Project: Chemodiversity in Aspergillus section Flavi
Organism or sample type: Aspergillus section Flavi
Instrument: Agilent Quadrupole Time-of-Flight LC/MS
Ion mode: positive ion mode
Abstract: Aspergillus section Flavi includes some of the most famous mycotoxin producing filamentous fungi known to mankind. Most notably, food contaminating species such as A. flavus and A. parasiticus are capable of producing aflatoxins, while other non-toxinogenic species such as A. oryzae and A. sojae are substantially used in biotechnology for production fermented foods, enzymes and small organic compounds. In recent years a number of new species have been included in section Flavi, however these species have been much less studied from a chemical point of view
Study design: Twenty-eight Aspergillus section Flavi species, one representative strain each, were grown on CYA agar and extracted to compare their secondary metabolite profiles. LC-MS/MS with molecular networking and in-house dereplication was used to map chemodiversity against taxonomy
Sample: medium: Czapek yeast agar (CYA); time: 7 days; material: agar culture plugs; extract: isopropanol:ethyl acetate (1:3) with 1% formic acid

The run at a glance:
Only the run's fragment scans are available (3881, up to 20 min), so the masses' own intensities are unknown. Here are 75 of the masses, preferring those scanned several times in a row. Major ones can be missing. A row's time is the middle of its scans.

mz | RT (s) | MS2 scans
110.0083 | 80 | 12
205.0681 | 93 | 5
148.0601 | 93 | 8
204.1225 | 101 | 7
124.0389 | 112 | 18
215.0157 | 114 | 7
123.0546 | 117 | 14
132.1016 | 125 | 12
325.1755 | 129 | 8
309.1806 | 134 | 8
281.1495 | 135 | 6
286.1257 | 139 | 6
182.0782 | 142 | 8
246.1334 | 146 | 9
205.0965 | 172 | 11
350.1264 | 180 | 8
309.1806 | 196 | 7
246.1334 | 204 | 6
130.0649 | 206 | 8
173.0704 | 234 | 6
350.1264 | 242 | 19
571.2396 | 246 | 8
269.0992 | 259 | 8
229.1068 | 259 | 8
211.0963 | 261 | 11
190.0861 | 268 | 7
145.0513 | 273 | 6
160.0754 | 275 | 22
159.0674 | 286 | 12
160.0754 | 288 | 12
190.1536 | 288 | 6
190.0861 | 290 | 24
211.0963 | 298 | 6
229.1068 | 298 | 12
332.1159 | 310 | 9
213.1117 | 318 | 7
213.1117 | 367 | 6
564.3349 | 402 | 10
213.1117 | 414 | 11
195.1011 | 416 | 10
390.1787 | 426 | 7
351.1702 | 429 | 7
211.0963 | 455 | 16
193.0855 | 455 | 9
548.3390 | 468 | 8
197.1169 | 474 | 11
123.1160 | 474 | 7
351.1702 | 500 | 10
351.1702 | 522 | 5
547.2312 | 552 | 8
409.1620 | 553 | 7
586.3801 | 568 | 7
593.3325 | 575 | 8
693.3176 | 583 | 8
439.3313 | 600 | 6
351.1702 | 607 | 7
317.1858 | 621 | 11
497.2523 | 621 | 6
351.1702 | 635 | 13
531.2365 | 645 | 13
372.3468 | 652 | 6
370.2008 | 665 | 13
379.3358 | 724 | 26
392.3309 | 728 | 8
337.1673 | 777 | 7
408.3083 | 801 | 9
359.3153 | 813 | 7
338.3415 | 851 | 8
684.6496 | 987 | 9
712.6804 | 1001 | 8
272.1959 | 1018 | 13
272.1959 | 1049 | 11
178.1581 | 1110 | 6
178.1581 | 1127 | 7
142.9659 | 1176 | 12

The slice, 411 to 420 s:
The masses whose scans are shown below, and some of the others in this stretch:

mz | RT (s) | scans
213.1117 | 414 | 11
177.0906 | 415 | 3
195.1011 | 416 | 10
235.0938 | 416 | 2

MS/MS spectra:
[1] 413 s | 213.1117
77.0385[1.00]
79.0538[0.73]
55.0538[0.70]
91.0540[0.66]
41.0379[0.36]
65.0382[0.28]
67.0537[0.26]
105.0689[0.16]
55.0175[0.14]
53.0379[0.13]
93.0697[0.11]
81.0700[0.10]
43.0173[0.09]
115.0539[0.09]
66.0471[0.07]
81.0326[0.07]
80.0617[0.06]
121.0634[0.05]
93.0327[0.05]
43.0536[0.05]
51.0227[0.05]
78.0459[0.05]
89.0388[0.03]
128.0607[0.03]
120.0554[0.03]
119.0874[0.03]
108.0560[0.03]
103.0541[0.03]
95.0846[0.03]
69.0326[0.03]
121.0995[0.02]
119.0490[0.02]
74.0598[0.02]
C11H17O4+; most likely C11H16O4 as [M+H]+. No structure assigned. Estimated probability 0.97.
Annotated peaks: 41.0379 = C3H5+ | 43.0173 = C2H3O+ | 43.0536 = C3H7+ | 51.0227 = C4H3+ | 53.0379 = C4H5+ | 55.0175 = C3H3O+ | 55.0538 = C4H7+ | 65.0382 = C5H5+ | 67.0537 = C5H7+ | 77.0385 = C6H5+ | 79.0538 = C6H7+ | 81.0326 = C5H5O+ | 81.0700 = C6H9+ | 91.0540 = C7H7+ | 93.0327 = C6H5O+ | 93.0697 = C7H9+ | 105.0689 = C8H9+ | 115.0539 = C9H7+

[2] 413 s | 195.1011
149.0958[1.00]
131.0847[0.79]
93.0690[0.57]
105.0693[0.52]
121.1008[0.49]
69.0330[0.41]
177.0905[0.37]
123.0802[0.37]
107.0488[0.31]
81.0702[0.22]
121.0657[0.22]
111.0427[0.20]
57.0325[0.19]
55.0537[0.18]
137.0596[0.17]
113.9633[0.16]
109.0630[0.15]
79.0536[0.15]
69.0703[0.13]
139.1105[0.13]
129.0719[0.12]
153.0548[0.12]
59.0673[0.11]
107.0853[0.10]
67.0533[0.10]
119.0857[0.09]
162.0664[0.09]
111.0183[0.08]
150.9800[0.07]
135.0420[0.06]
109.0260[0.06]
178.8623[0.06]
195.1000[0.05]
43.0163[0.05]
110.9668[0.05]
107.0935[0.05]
Comes out with scan 1, and the two masses fit one molecule, C11H16O4, as [M+H]+ there and [M+H-H2O]+ here. So this ion is probably C11H15O3+.
Annotated peaks: 55.0537 = C4H7+ | 57.0325 = C3H5O+ | 67.0533 = C5H7+ | 69.0330 = C4H5O+ | 69.0703 = C5H9+ | 79.0536 = C6H7+ | 81.0702 = C6H9+ | 93.0690 = C7H9+ | 105.0693 = C8H9+ (loss of C3H6O3) | 107.0488 = C7H7O+ (loss of C4H8O2) | 107.0853 = C8H11+ (loss of C3H4O3) | 111.0427 = C6H7O2+ (loss of C5H8O) | 119.0857 = C9H11+ (loss of C2H4O3) | 121.1008 = C9H13+ (loss of C2H2O3) | 123.0802 = C8H11O+ (loss of C3H4O2) | 131.0847 = C10H11+ (loss of CH2O2 + H2O) | 137.0596 = C8H9O2+ (loss of C3H6O) | 139.1105 = C9H15O+ (loss of C2O2) | 149.0958 = C10H13O+ (loss of CH2O2) | 153.0548 = C8H9O3+ (loss of C3H6) | 177.0905 = C11H13O2+ (loss of H2O) | 195.1000 = precursor

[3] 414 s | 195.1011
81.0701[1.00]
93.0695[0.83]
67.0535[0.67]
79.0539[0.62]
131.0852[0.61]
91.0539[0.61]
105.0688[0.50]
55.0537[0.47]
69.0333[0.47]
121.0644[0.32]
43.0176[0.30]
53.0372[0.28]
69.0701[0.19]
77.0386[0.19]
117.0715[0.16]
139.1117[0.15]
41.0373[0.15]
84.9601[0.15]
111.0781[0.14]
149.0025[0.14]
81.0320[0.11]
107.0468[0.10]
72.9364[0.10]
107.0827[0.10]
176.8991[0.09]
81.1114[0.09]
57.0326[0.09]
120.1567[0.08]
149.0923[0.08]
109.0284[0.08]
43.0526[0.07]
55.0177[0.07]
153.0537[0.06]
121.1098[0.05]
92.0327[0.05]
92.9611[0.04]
Elutes with scan 1, and the two masses fit one molecule, C11H16O4, as [M+H]+ there and [M+H-H2O]+ here. The ion is then C11H15O3+.
Annotated peaks: 43.0176 = C2H3O+ | 55.0177 = C3H3O+ | 55.0537 = C4H7+ | 57.0326 = C3H5O+ | 67.0535 = C5H7+ | 69.0333 = C4H5O+ | 69.0701 = C5H9+ | 77.0386 = C6H5+ | 79.0539 = C6H7+ | 81.0701 = C6H9+ | 91.0539 = C7H7+ | 93.0695 = C7H9+ | 105.0688 = C8H9+ (loss of C3H6O3) | 109.0284 = C6H5O2+ (loss of C5H10O) | 121.0644 = C8H9O+ (loss of C3H6O2) | 131.0852 = C10H11+ (loss of CH2O2 + H2O) | 139.1117 = C9H15O+ (loss of C2O2) | 153.0537 = C8H9O3+ (loss of C3H6)

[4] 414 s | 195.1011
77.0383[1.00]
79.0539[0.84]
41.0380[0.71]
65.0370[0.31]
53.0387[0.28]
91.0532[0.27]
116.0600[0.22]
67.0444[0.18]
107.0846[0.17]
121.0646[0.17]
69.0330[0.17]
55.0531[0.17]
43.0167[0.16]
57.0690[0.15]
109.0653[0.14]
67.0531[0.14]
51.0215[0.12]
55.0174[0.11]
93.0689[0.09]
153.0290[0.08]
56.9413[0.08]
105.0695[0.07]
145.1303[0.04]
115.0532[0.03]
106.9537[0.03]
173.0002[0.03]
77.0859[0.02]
Appears at about the same time as scan 1, and together they fit one molecule, C11H16O4, as [M+H]+ there and [M+H-H2O]+ here. The ion is then C11H15O3+.
Annotated peaks: 41.0380 = C3H5+ | 43.0167 = C2H3O+ | 53.0387 = C4H5+ | 55.0174 = C3H3O+ | 55.0531 = C4H7+ | 57.0690 = C4H9+ | 67.0531 = C5H7+ | 69.0330 = C4H5O+ | 77.0383 = C6H5+ | 79.0539 = C6H7+ | 91.0532 = C7H7+ | 93.0689 = C7H9+ | 105.0695 = C8H9+ (loss of C3H6O3) | 107.0846 = C8H11+ (loss of C3H4O3) | 109.0653 = C7H9O+ (loss of C4H6O2) | 121.0646 = C8H9O+ (loss of C3H6O2)

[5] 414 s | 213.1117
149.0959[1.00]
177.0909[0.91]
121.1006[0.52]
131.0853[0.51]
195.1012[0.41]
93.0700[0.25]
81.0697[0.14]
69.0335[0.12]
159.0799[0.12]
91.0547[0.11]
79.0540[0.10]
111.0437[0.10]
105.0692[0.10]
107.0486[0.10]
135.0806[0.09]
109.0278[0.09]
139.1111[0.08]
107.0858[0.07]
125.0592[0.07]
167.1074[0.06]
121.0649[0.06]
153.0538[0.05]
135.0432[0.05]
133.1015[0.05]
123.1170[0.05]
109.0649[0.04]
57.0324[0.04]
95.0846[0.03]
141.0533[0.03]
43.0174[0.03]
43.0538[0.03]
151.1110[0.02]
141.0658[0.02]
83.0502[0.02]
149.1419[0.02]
C11H17O4+; most likely C11H16O4 as [M+H]+. No structure assigned. Estimated probability 0.78.
Annotated peaks: 69.0335 = C4H5O+ | 79.0540 = C6H7+ | 81.0697 = C6H9+ | 91.0547 = C7H7+ | 93.0700 = C7H9+ | 105.0692 = C8H9+ | 107.0486 = C7H7O+ | 107.0858 = C8H11+ | 109.0278 = C6H5O2+ | 111.0437 = C6H7O2+ | 121.0649 = C8H9O+ (loss of C3H8O3) | 121.1006 = C9H13+ (loss of C2H4O4) | 123.1170 = C9H15+ (loss of C2H2O4) | 125.0592 = C7H9O2+ (loss of C4H8O2) | 131.0853 = C10H11+ | 133.1015 = C10H13+ (loss of CH4O4) | 135.0432 = C8H7O2+ | 135.0806 = C9H11O+ (loss of C2H6O3) | 139.1111 = C9H15O+ (loss of C2H2O3) | 149.0959 = C10H13O+ (loss of CH2O2 + H2O) | 153.0538 = C8H9O3+ (loss of C3H8O) | 159.0799 = C11H11O+ (loss of 3 H2O) | 167.1074 = C10H15O2+ (loss of CH2O2) | 177.0909 = C11H13O2+ (loss of 2 H2O) | 195.1012 = C11H15O3+ (loss of H2O)

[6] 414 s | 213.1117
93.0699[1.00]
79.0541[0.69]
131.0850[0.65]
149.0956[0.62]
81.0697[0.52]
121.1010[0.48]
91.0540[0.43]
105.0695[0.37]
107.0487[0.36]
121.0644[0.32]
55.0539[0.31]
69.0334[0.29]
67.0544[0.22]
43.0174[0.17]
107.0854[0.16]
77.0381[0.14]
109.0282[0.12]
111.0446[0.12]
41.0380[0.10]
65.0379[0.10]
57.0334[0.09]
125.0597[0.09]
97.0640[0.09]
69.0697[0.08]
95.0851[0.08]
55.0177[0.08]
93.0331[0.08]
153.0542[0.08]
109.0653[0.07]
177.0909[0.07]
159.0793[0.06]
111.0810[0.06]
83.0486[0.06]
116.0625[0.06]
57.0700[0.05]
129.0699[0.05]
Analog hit: 3-[4-methyl-1-(2-methylpropanoyl)-3-oxocyclohexyl]butanoic acid | CC(C)C(=O)C1(C(C)CC(=O)O)CCC(C)C(=O)C1 | [M+H]+ | delta -56.0626 | -C4H8. Likely C11H16O4, observed as [M+H]+. Treat the relationship as a lead only.
Annotated peaks: 41.0380 = C3H5+ | 43.0174 = C2H3O+ | 55.0177 = C3H3O+ | 55.0539 = C4H7+ | 57.0700 = C4H9+ | 65.0379 = C5H5+ | 67.0544 = C5H7+ | 69.0334 = C4H5O+ | 69.0697 = C5H9+ | 77.0381 = C6H5+ | 79.0541 = C6H7+ | 81.0697 = C6H9+ | 91.0540 = C7H7+ | 93.0331 = C6H5O+ | 93.0699 = C7H9+ | 95.0851 = C7H11+ | 97.0640 = C6H9O+ | 105.0695 = C8H9+ | 107.0487 = C7H7O+ | 107.0854 = C8H11+ | 109.0653 = C7H9O+ | 111.0446 = C6H7O2+ | 111.0810 = C7H11O+ | 121.0644 = C8H9O+ (loss of C3H8O3) | 121.1010 = C9H13+ (loss of C2H4O4) | 125.0597 = C7H9O2+ (loss of C4H8O2) | 131.0850 = C10H11+ | 149.0956 = C10H13O+ (loss of CH2O2 + H2O)

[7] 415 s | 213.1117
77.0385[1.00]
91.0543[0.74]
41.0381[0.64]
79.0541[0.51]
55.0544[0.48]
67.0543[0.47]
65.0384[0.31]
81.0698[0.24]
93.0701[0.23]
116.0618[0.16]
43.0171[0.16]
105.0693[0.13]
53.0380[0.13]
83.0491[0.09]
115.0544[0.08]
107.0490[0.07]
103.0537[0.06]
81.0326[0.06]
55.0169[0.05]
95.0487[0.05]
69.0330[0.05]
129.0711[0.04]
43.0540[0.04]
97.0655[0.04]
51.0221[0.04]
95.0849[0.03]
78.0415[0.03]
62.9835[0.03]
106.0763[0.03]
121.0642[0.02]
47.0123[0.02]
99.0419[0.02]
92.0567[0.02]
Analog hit: Jasmonic acid | CCC=CCC1C(=O)CCC1CC(=O)O | [M+H]+ | delta +1.9793 | +O -CH2. So [M+H]+ of C11H16O4. The scaffold is a hypothesis.
Annotated peaks: 41.0381 = C3H5+ | 43.0171 = C2H3O+ | 43.0540 = C3H7+ | 47.0123 = CH3O2+ | 53.0380 = C4H5+ | 55.0169 = C3H3O+ | 55.0544 = C4H7+ | 65.0384 = C5H5+ | 67.0543 = C5H7+ | 69.0330 = C4H5O+ | 77.0385 = C6H5+ | 79.0541 = C6H7+ | 81.0326 = C5H5O+ | 81.0698 = C6H9+ | 83.0491 = C5H7O+ | 91.0543 = C7H7+ | 93.0701 = C7H9+ | 95.0487 = C6H7O+ | 95.0849 = C7H11+ | 97.0655 = C6H9O+ | 103.0537 = C8H7+ | 105.0693 = C8H9+ | 107.0490 = C7H7O+ | 115.0544 = C9H7+ | 121.0642 = C8H9O+ (loss of C3H8O3)

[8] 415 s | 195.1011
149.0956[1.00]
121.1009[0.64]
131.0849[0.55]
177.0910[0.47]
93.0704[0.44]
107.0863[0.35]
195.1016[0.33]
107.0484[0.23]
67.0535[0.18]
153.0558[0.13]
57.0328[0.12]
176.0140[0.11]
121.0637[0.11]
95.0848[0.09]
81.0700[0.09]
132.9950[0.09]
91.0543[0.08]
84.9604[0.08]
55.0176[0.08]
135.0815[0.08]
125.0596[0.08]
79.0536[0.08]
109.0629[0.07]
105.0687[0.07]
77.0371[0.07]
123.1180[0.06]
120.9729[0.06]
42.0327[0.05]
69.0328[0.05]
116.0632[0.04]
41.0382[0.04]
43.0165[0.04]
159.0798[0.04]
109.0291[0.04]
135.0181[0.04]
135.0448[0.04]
Comes out with scan 1, and together they fit one molecule, C11H16O4, as [M+H]+ there and [M+H-H2O]+ here. So this ion is probably C11H15O3+.
Annotated peaks: 41.0382 = C3H5+ | 55.0176 = C3H3O+ | 57.0328 = C3H5O+ | 67.0535 = C5H7+ | 69.0328 = C4H5O+ | 79.0536 = C6H7+ | 81.0700 = C6H9+ | 91.0543 = C7H7+ | 93.0704 = C7H9+ | 95.0848 = C7H11+ | 105.0687 = C8H9+ (loss of C3H6O3) | 107.0484 = C7H7O+ (loss of C4H8O2) | 107.0863 = C8H11+ (loss of C3H4O3) | 121.0637 = C8H9O+ (loss of C3H6O2) | 121.1009 = C9H13+ (loss of C2H2O3) | 125.0596 = C7H9O2+ (loss of C4H6O) | 131.0849 = C10H11+ (loss of CH2O2 + H2O) | 149.0956 = C10H13O+ (loss of CH2O2) | 159.0798 = C11H11O+ (loss of 2 H2O) | 177.0910 = C11H13O2+ (loss of H2O) | 195.1016 = precursor

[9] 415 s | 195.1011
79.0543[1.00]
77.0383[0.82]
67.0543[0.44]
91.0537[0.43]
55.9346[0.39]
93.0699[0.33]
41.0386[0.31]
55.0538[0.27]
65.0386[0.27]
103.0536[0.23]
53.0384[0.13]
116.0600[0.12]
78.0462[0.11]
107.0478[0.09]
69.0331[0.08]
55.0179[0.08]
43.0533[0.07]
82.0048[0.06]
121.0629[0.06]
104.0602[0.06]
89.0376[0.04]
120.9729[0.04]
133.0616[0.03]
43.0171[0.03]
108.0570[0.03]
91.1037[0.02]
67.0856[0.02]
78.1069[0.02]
Elutes with scan 1, and the two masses fit one molecule, C11H16O4, as [M+H]+ there and [M+H-H2O]+ here. The ion is then C11H15O3+.
Annotated peaks: 41.0386 = C3H5+ | 43.0533 = C3H7+ | 53.0384 = C4H5+ | 55.0179 = C3H3O+ | 55.0538 = C4H7+ | 65.0386 = C5H5+ | 67.0543 = C5H7+ | 69.0331 = C4H5O+ | 77.0383 = C6H5+ | 78.0462 = C6H6+• | 79.0543 = C6H7+ | 89.0376 = C7H5+ | 91.0537 = C7H7+ | 93.0699 = C7H9+ | 103.0536 = C8H7+ (loss of C3H8O3) | 107.0478 = C7H7O+ (loss of C4H8O2)

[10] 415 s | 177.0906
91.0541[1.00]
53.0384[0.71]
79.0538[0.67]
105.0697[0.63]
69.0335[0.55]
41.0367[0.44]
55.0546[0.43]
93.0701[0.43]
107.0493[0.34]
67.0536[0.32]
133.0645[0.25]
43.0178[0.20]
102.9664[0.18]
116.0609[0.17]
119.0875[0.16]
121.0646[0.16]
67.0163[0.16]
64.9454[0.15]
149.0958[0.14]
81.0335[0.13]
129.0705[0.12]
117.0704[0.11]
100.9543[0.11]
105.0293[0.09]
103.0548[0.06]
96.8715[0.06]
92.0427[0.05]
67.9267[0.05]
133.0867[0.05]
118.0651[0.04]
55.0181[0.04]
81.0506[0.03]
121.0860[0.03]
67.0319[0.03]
Elutes with scan 1, and together they fit one molecule, C11H16O4, as [M+H]+ there and [M+H-2H2O]+ here. The ion is then C11H13O2+.
Annotated peaks: 43.0178 = C2H3O+ | 53.0384 = C4H5+ | 55.0181 = C3H3O+ | 55.0546 = C4H7+ | 67.0536 = C5H7+ | 69.0335 = C4H5O+ | 79.0538 = C6H7+ (loss of C5H6O2) | 81.0335 = C5H5O+ (loss of C6H8O) | 91.0541 = C7H7+ (loss of C4H6O2) | 93.0701 = C7H9+ (loss of C4H4O2) | 103.0548 = C8H7+ (loss of C3H6O2) | 105.0697 = C8H9+ (loss of C3H4O2) | 107.0493 = C7H7O+ (loss of C4H6O) | 116.0609 = C9H8+• | 117.0704 = C9H9+ (loss of C2H4O2) | 121.0646 = C8H9O+ (loss of C3H4O) | 129.0705 = C10H9+ (loss of CH4O2) | 133.0645 = C9H9O+ (loss of C2H4O) | 149.0958 = C10H13O+ (loss of CO)

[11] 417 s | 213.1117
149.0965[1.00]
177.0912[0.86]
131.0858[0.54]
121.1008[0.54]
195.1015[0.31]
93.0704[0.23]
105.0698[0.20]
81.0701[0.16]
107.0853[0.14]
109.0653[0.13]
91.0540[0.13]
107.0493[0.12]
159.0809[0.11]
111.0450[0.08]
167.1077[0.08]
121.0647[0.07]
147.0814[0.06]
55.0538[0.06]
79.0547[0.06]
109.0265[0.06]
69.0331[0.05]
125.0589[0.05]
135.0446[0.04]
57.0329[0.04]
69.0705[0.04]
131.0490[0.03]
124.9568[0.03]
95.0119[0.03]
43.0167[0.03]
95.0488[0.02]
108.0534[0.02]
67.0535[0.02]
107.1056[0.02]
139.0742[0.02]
C11H17O4+; most likely C11H16O4 as [M+H]+. No structure assigned. Estimated probability 0.79.
Annotated peaks: 55.0538 = C4H7+ | 57.0329 = C3H5O+ | 69.0331 = C4H5O+ | 79.0547 = C6H7+ | 81.0701 = C6H9+ | 91.0540 = C7H7+ | 93.0704 = C7H9+ | 105.0698 = C8H9+ | 107.0493 = C7H7O+ | 107.0853 = C8H11+ | 109.0653 = C7H9O+ | 121.0647 = C8H9O+ (loss of C3H8O3) | 121.1008 = C9H13+ (loss of C2H4O4) | 125.0589 = C7H9O2+ (loss of C4H8O2) | 131.0858 = C10H11+ | 135.0446 = C8H7O2+ | 149.0965 = C10H13O+ (loss of CH2O2 + H2O) | 159.0809 = C11H11O+ (loss of 3 H2O) | 177.0912 = C11H13O2+ (loss of 2 H2O) | 195.1015 = C11H15O3+ (loss of H2O)

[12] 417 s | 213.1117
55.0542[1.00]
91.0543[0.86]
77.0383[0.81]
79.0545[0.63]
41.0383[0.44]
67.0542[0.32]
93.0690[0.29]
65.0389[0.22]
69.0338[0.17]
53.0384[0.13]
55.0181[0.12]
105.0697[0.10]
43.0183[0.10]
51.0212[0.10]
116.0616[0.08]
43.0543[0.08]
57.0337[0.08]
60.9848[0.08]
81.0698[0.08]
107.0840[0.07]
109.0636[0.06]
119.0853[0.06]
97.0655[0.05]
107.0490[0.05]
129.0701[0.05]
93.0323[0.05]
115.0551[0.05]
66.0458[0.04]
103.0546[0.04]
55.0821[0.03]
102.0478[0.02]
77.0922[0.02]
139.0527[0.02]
C11H17O4+; most likely C11H16O4 as [M+H]+. No structure assigned. Estimated probability 0.97.
Annotated peaks: 41.0383 = C3H5+ | 43.0183 = C2H3O+ | 43.0543 = C3H7+ | 53.0384 = C4H5+ | 55.0181 = C3H3O+ | 55.0542 = C4H7+ | 57.0337 = C3H5O+ | 65.0389 = C5H5+ | 67.0542 = C5H7+ | 69.0338 = C4H5O+ | 77.0383 = C6H5+ | 79.0545 = C6H7+ | 81.0698 = C6H9+ | 91.0543 = C7H7+ | 93.0323 = C6H5O+ | 93.0690 = C7H9+ | 97.0655 = C6H9O+ | 105.0697 = C8H9+ | 107.0490 = C7H7O+ | 109.0636 = C7H9O+ | 115.0551 = C9H7+ | 119.0853 = C9H11+ (loss of C2H6O4) | 129.0701 = C10H9+

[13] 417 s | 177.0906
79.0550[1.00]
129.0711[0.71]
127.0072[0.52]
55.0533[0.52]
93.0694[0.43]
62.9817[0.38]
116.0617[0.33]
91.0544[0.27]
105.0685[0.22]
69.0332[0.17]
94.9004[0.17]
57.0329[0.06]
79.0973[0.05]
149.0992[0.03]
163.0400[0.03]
Appears at about the same time as scan 1, and together they fit one molecule, C11H16O4, as [M+H]+ there and [M+H-2H2O]+ here. That would make the ion C11H13O2+.
Annotated peaks: 55.0533 = C4H7+ | 57.0329 = C3H5O+ | 69.0332 = C4H5O+ | 79.0550 = C6H7+ (loss of C5H6O2) | 91.0544 = C7H7+ (loss of C4H6O2) | 93.0694 = C7H9+ (loss of C4H4O2) | 116.0617 = C9H8+•

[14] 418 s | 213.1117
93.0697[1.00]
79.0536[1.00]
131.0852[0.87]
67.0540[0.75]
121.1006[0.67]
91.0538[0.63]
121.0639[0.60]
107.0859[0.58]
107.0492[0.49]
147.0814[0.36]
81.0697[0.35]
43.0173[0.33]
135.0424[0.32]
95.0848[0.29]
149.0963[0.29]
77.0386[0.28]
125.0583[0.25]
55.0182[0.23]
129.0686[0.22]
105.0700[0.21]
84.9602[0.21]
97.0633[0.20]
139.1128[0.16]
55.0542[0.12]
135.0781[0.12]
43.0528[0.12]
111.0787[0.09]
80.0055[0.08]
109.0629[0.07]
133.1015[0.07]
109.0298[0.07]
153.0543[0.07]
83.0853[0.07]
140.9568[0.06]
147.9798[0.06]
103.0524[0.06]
C11H17O4+; most likely C11H16O4 as [M+H]+. No structure assigned. Estimated probability 0.93.
Annotated peaks: 43.0173 = C2H3O+ | 55.0182 = C3H3O+ | 55.0542 = C4H7+ | 67.0540 = C5H7+ | 77.0386 = C6H5+ | 79.0536 = C6H7+ | 81.0697 = C6H9+ | 83.0853 = C6H11+ | 91.0538 = C7H7+ | 93.0697 = C7H9+ | 95.0848 = C7H11+ | 105.0700 = C8H9+ | 107.0492 = C7H7O+ | 107.0859 = C8H11+ | 121.0639 = C8H9O+ (loss of C3H8O3) | 121.1006 = C9H13+ (loss of C2H4O4) | 125.0583 = C7H9O2+ (loss of C4H8O2) | 129.0686 = C10H9+ | 131.0852 = C10H11+ | 133.1015 = C10H13+ (loss of CH4O4) | 149.0963 = C10H13O+ (loss of CH2O2 + H2O) | 153.0543 = C8H9O3+ (loss of C3H8O)

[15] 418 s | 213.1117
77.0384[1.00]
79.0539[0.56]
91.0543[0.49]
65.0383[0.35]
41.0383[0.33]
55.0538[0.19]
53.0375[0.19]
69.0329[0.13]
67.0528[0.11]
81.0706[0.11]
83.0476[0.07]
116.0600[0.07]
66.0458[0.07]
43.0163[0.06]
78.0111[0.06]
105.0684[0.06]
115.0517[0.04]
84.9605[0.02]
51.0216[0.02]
C11H17O4+; most likely C11H16O4 as [M+H]+. No structure assigned. Estimated probability 0.97.
Annotated peaks: 41.0383 = C3H5+ | 53.0375 = C4H5+ | 55.0538 = C4H7+ | 65.0383 = C5H5+ | 69.0329 = C4H5O+ | 77.0384 = C6H5+ | 79.0539 = C6H7+ | 81.0706 = C6H9+ | 91.0543 = C7H7+

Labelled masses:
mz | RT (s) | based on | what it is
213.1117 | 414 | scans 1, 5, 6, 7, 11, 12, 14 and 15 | probably C11H16O4 [M+H]+
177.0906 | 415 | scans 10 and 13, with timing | probably [M+H-2H2O]+ of the molecule that gives 213.1117 (C11H16O4)
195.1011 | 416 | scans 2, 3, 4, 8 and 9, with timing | probably [M+H-H2O]+ of the molecule that gives 213.1117 (C11H16O4)
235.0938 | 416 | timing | probably [M+Na]+ of the molecule that gives 213.1117 (C11H16O4)

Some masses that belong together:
- At 414 s, 4 masses probably come from one molecule, C11H16O4: 213.1117 [M+H]+, 235.0938 [M+Na]+, 195.1011 [M+H-H2O]+ and 177.0906 [M+H-2H2O]+.